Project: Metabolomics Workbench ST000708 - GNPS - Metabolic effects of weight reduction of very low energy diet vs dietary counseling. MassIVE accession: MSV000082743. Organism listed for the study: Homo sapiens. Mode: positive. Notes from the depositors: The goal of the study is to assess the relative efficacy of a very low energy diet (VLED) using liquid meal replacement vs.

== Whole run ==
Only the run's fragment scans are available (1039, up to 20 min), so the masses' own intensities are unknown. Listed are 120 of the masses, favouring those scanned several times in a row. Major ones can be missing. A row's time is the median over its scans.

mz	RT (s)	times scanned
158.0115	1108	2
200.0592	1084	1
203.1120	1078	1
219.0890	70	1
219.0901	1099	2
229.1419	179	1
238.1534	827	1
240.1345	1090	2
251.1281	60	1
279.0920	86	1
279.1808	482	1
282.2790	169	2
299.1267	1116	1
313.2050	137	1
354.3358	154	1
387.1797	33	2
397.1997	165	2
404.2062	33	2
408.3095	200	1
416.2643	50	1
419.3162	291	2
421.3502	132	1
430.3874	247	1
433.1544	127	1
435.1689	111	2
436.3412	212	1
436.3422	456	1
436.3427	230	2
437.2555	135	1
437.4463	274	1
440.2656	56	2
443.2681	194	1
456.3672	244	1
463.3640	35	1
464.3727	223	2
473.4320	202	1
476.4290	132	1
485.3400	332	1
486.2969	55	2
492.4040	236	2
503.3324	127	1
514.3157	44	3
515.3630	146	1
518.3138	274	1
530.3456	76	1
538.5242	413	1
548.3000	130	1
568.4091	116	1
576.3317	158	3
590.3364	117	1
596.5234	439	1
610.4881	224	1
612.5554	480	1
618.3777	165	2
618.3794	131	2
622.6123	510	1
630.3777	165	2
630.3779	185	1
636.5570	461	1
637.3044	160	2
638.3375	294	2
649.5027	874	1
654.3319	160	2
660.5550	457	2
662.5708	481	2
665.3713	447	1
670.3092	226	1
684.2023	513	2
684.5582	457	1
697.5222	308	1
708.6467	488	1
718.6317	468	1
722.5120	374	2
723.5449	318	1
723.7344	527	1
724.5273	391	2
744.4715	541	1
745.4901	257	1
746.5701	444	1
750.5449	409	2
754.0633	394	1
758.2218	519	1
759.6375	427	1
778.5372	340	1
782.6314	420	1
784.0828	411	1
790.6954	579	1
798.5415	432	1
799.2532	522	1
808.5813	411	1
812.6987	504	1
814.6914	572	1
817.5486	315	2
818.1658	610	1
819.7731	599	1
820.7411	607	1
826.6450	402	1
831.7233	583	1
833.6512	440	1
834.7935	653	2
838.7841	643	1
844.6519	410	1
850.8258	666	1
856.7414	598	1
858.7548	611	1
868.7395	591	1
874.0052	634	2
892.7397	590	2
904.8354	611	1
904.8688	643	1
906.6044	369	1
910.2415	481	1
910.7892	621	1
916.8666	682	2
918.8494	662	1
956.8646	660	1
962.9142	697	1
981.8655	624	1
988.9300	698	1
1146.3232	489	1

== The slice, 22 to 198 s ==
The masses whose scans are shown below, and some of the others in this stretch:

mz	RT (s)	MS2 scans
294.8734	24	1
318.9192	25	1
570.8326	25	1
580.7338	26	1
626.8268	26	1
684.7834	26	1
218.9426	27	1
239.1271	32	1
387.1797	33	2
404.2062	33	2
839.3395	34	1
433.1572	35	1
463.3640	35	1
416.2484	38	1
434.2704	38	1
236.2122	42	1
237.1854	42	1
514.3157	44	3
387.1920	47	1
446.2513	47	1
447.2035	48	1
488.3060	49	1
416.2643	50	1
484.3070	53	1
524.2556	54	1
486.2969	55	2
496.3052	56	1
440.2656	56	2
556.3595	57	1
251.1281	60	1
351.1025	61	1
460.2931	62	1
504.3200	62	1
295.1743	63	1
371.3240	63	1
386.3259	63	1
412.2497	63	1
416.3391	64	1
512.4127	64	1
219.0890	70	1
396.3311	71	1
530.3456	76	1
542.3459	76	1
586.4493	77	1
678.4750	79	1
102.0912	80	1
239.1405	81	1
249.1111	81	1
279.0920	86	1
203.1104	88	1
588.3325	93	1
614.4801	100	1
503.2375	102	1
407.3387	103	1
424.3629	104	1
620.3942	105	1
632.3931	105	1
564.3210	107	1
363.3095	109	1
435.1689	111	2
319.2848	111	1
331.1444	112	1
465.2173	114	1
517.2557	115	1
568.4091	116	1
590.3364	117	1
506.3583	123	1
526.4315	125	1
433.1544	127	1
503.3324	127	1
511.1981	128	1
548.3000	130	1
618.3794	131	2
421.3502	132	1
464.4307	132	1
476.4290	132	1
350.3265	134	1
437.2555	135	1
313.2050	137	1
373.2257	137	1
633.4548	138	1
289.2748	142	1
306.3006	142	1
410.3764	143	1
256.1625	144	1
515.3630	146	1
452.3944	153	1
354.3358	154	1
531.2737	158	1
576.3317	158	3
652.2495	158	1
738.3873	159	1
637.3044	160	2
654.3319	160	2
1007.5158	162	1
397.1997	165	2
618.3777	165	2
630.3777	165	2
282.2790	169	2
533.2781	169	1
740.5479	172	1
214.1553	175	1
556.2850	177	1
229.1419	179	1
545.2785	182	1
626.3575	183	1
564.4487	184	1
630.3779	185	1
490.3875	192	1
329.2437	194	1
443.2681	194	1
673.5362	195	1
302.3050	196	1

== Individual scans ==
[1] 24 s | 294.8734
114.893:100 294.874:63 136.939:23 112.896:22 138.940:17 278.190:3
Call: Reads as inorganic or metal-containing ion. Confidence 0.80.

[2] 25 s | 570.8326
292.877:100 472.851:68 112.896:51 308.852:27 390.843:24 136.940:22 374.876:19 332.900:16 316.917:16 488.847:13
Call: Reads as inorganic or metal-containing ion. Confidence 0.80.

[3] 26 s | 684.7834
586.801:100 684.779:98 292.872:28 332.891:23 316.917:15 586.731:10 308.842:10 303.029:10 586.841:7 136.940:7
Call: Reads as inorganic or metal-containing ion. Confidence 0.80.

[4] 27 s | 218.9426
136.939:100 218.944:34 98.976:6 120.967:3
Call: Reads as inorganic or metal-containing ion. Confidence 0.80.

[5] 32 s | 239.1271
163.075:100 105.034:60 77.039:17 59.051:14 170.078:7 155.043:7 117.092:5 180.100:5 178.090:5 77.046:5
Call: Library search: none. Formula candidates: C13H19O4+ 0.48. Low-mass fragments fit 77.039 C6H5+.

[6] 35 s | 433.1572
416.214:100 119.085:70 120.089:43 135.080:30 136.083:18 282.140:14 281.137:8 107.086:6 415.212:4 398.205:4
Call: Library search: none. Formula: undetermined. Low-mass fragments fit 119.085 C9H11+, 107.086 C8H11+.

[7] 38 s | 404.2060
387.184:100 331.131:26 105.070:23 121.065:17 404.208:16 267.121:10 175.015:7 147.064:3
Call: Best ion formula, uncertain: C22H30NO6+.

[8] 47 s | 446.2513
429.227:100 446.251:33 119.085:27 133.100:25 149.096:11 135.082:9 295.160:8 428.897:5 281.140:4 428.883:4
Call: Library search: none. Formula: undetermined. Low-mass fragments fit 149.096 C10H13O+, 119.085 C9H11+.

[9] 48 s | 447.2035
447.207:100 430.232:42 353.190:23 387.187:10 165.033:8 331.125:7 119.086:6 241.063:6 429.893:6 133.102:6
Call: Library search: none. Formula: undetermined. Low-mass fragments fit 133.102 C10H13+, 119.086 C9H11+.

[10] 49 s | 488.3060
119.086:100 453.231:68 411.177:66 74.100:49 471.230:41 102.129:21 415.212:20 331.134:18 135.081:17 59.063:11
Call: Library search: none. Formula: undetermined. Low-mass fragments fit 119.086 C9H11+, 102.129 C6H16N+.

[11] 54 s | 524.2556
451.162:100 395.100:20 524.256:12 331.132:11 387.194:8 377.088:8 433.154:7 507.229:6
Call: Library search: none. Formula candidates: C32H34N3O4+ 0.56. Top candidate: [M+H]+ of C32H33N3O4. Assuming C32H34N3O4+: assigned product ions: 507.229 C32H31N2O4+, 451.162 C28H23N2O4+, 395.100 C24H15N2O4+, 387.194 C26H27O3+, 331.132 C22H19O3+.

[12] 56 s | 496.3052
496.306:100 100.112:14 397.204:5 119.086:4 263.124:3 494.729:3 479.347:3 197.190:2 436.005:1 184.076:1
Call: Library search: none. Formula: undetermined. Low-mass fragments fit 119.086 C9H11+, 100.112 C6H14N+.

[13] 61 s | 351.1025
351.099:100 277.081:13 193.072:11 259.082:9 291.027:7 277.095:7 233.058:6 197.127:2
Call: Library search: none. Formula candidates: C16H19N2O5S+ 0.21.

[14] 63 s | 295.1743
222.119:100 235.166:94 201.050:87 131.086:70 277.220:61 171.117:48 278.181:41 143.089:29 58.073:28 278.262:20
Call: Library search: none. Formula: undetermined. Low-mass fragments fit 131.086 C10H11+.

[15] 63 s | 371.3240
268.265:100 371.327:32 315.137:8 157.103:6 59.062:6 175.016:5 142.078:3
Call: Best ion formula, uncertain: C21H43N2O3+. Confidence 0.70.
Peaks:
- m/z 268.265 C17H34NO+
- m/z 371.327 precursor

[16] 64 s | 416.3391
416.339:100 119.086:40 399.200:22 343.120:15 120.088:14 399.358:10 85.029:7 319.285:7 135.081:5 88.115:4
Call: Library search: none. Formula: undetermined. Low-mass fragments fit 135.081 C9H11O+, 119.086 C9H11+, 85.029 C4H5O2+.

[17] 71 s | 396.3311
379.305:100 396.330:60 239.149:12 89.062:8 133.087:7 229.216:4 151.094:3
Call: [M+NH4]+ of C20H42O6; a weak lead is 2-[2-[2-[2-(2-decoxyethoxy)ethoxy]ethoxy]ethoxy]ethanol, CCCCCCCCCCOCCOCCOCCOCCOCCO or something close to it. Confidence 0.51. Likely class: Organooxygen compounds. A better scan would help confirm this.
Peaks:
- m/z 239.149 C10H23O6+
- m/z 379.305 C20H43O6+
- m/z 396.330 precursor

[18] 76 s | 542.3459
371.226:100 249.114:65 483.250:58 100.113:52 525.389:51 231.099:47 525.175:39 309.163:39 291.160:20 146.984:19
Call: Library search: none. Formula: undetermined. Low-mass fragments fit 100.113 C6H14N+.

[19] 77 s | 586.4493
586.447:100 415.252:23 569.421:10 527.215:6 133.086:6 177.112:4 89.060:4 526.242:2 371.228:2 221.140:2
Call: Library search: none. Formula: undetermined. Losses from the precursor: NH3 to 569.421. Low-mass fragments fit 89.060 C4H9O2+. Commonly read as 89.060 (polyethylene glycol unit), though other structures fit.

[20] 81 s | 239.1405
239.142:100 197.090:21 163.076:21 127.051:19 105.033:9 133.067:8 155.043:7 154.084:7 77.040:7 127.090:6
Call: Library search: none. Formula: undetermined.

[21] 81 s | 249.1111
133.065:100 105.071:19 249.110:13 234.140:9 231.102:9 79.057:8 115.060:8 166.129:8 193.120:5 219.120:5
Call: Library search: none. Formula candidates: C14H17O4+ 0.68. Top candidate: [M+H]+ of C14H16O4. Assuming C14H17O4+: peaks explained: 231.102 C14H15O3+, 133.065 C9H9O+.

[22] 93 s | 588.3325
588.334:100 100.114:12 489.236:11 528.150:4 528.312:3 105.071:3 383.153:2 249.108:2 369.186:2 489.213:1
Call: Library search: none. Formula: undetermined. Losses from the precursor: C2H4O2 to 528.312. Low-mass fragments fit 105.071 C8H9+.

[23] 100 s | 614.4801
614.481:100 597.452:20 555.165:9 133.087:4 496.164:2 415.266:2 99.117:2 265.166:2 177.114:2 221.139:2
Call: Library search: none. Formula: undetermined. Losses from the precursor: NH3 to 597.452. Low-mass fragments fit 99.117 C7H15+.

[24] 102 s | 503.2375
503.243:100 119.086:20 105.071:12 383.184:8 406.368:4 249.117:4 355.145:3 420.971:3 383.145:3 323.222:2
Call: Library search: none. Formula: undetermined. Low-mass fragments fit 119.086 C9H11+, 105.071 C8H9+.

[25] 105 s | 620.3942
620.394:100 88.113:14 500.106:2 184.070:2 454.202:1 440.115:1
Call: Best ion formula, uncertain: C31H59NO9P+. Confidence 0.62.
Peaks:
- m/z 88.113 C5H14N+
- m/z 620.394 precursor

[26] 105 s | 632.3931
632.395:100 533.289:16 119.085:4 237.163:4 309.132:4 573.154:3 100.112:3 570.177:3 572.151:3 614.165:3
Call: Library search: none. Formula: undetermined. Low-mass fragments fit 119.085 C9H11+, 100.112 C6H14N+.

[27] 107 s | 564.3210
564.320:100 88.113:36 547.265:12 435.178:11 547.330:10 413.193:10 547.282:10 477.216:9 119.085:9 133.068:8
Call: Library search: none. Formula: undetermined. Low-mass fragments fit 119.085 C9H11+, 88.113 C5H14N+.

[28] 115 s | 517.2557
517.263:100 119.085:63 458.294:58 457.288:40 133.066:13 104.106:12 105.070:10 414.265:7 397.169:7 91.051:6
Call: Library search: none. Formula: undetermined. Low-mass fragments fit 119.085 C9H11+, 105.070 C8H9+, 104.106 C5H14NO+. Commonly read as 104.106 (choline), though other structures fit.

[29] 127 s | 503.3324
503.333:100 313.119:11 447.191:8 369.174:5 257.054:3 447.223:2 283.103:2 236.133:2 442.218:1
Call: Best ion formula, uncertain: C25H52KO7+. Another ion of the same compound would help confirm this.

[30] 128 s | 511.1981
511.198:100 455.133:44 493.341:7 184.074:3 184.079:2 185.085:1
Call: Likely formula C23H38O7P2 ([M+Na]+, ion C23H38NaO7P2+). Another ion of the same compound would help confirm this. Confidence 0.75.
Peaks:
- m/z 455.133 C19H30NaO7P2+
- m/z 511.198 precursor

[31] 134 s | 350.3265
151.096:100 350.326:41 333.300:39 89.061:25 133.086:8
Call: [M+NH4]+ of C19H40O4; a weak lead is 2-[2-(2-tridecoxyethoxy)ethoxy]ethanol, CCCCCCCCCCCCCOCCOCCOCCO or something close to it. Confidence 0.51. Likely class: Organooxygen compounds.
Peaks:
- m/z 151.096 C6H15O4+
- m/z 333.300 C19H41O4+
- m/z 350.326 precursor

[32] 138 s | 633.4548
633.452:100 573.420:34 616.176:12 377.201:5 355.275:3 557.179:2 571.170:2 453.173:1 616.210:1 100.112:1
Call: Best ion formula, uncertain: C32H66NaO10+. Another ion of the same compound would help confirm this.

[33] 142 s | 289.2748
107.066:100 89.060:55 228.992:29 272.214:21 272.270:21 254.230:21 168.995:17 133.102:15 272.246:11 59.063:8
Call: Best ion formula, uncertain: C17H37O3+. Another ion of the same compound would help confirm this.

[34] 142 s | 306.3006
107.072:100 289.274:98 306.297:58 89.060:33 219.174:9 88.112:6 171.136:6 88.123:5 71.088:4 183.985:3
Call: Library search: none. Formula: undetermined. Losses from the precursor: NH3 to 289.274. Low-mass fragments fit 89.060 C4H9O2+, 88.112 C5H14N+. Commonly read as 89.060 (polyethylene glycol unit), though other structures fit.

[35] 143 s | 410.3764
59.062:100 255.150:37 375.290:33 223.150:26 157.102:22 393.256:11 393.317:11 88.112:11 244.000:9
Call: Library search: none. Formula: undetermined. Low-mass fragments fit 157.102 C12H13+, 88.112 C5H14N+.

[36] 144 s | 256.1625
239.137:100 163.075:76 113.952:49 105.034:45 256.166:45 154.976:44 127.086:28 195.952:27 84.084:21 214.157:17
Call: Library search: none. Formula: undetermined.

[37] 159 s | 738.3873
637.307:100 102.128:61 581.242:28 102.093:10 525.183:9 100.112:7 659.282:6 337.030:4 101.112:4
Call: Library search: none. Formula: undetermined. Low-mass fragments fit 102.128 C6H16N+, 100.112 C6H14N+.

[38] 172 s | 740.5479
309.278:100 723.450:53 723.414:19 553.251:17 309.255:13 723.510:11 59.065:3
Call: Best ion formula, uncertain: C38H78NO12+. A better scan would help confirm this.

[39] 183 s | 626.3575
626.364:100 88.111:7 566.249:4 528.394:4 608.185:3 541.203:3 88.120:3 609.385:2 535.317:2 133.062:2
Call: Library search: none. Formula: undetermined. Low-mass fragments fit 88.111 C5H14N+.

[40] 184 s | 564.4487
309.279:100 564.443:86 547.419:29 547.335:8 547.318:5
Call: Best ion formula, uncertain: C30H62NO8+. Confidence 0.73.
Peaks:
- m/z 309.279 C20H37O2+
- m/z 547.419 C30H59O8+
- m/z 564.443 precursor

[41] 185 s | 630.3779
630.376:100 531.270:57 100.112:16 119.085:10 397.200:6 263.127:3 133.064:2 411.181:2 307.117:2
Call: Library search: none. Formula candidates: C32H57NO9P+ 0.35. Low-mass fragments fit 119.085 C9H11+, 100.112 C6H14N+.

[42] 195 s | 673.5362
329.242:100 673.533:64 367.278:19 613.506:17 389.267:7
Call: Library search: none. Formula candidates: C37H73N2O8+ 0.19.

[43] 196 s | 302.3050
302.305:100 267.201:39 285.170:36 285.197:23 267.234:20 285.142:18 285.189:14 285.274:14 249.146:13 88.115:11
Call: Best ion formula, uncertain: C18H40NO2+.

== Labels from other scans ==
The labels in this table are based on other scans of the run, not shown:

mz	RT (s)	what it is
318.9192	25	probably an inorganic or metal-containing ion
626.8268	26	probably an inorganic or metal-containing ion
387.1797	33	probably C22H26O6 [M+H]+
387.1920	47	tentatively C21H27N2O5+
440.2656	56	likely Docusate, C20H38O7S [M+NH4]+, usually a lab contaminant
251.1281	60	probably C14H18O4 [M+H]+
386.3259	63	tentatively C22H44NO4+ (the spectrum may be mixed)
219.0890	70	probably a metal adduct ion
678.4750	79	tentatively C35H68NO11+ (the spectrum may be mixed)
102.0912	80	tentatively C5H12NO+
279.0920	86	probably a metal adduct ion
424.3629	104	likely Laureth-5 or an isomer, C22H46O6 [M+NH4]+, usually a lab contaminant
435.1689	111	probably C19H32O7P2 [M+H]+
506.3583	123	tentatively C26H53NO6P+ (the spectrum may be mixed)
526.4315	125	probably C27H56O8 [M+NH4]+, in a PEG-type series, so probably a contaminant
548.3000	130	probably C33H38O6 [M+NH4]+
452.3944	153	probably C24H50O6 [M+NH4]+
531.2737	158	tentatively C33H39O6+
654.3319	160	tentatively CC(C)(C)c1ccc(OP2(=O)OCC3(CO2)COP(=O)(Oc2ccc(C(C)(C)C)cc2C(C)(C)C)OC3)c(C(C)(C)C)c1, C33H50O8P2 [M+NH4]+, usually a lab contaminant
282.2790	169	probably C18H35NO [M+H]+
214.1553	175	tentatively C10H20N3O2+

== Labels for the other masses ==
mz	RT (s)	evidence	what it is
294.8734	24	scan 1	probably an inorganic or metal-containing ion
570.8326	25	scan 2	probably an inorganic or metal-containing ion
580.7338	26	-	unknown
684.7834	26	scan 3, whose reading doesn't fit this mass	unknown
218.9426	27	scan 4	probably an inorganic or metal-containing ion
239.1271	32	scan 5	unknown
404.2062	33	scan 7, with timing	probably [M+NH4]+ of the molecule that gives 387.1797 (C22H26O6)
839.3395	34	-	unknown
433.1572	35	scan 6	unknown
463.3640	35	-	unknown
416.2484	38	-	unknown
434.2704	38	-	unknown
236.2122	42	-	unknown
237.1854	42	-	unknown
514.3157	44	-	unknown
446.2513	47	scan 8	unknown
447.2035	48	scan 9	unknown
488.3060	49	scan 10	unknown
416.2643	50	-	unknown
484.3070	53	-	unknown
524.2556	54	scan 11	unknown
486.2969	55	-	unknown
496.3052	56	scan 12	unknown
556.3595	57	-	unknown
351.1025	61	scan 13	unknown
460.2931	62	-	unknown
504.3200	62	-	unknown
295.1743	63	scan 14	unknown
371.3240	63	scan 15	tentatively C21H43N2O3+
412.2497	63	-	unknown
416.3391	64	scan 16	unknown
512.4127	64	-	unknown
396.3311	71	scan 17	tentatively 2-[2-[2-[2-(2-decoxyethoxy)ethoxy]ethoxy]ethoxy]ethanol or an isomer, C20H42O6 [M+NH4]+, usually a lab contaminant
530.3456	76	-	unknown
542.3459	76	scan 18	unknown
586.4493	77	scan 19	unknown
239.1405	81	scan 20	unknown
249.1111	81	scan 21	unknown
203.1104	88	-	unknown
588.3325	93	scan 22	unknown
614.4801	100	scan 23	unknown
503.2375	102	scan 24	unknown
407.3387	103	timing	probably [M+H]+ of the molecule that gives 424.3629 (likely Laureth-5 or an isomer), usually a lab contaminant
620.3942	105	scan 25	tentatively C31H59NO9P+
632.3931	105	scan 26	unknown
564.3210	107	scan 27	unknown
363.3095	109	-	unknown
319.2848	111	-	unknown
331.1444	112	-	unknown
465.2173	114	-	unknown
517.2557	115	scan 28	unknown
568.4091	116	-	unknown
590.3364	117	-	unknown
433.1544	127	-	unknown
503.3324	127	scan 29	tentatively C25H52KO7+
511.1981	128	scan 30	probably C23H38O7P2 [M+Na]+
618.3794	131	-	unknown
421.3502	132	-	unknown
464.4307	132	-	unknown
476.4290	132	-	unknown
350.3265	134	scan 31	tentatively 2-[2-(2-tridecoxyethoxy)ethoxy]ethanol or an isomer, C19H40O4 [M+NH4]+, usually a lab contaminant
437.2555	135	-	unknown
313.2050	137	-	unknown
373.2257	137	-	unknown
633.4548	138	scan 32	tentatively C32H66NaO10+
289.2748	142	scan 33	tentatively C17H37O3+
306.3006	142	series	probably an ethoxylated polymer, one of a series with steps of C2H4O
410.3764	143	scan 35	unknown
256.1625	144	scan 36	unknown
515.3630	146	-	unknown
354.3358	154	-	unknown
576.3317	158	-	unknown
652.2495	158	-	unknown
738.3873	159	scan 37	unknown
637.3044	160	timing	probably [M+H]+ of the molecule that gives 654.3319 (C33H50O8P2), usually a lab contaminant
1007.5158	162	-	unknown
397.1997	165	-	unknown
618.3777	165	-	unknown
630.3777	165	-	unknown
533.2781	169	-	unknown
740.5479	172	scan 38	tentatively C38H78NO12+
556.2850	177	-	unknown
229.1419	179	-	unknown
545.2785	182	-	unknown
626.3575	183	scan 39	unknown
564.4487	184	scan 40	tentatively C30H62NO8+
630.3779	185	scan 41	unknown
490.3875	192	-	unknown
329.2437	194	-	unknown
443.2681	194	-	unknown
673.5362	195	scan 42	unknown
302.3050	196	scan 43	tentatively C18H40NO2+

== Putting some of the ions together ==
- At 33 s, 2 masses probably come from one molecule, C22H26O6: 387.1797 [M+H]+ and 404.2062 [M+NH4]+.
- At 104 s, 2 masses probably come from one molecule, likely Laureth-5 or an isomer (C22H46O6), usually a lab contaminant: 424.3629 [M+NH4]+ and 407.3387 [M+H]+.
- At 160 s, 2 masses probably come from one molecule, tentatively CC(C)(C)c1ccc(OP2(=O)OCC3(CO2)COP(=O)(Oc2ccc(C(C)(C)C)cc2C(C)(C)C)OC3)c(C(C)(C)C)c1 (C33H50O8P2), usually a lab contaminant: 654.3319 [M+NH4]+ and 637.3044 [M+H]+.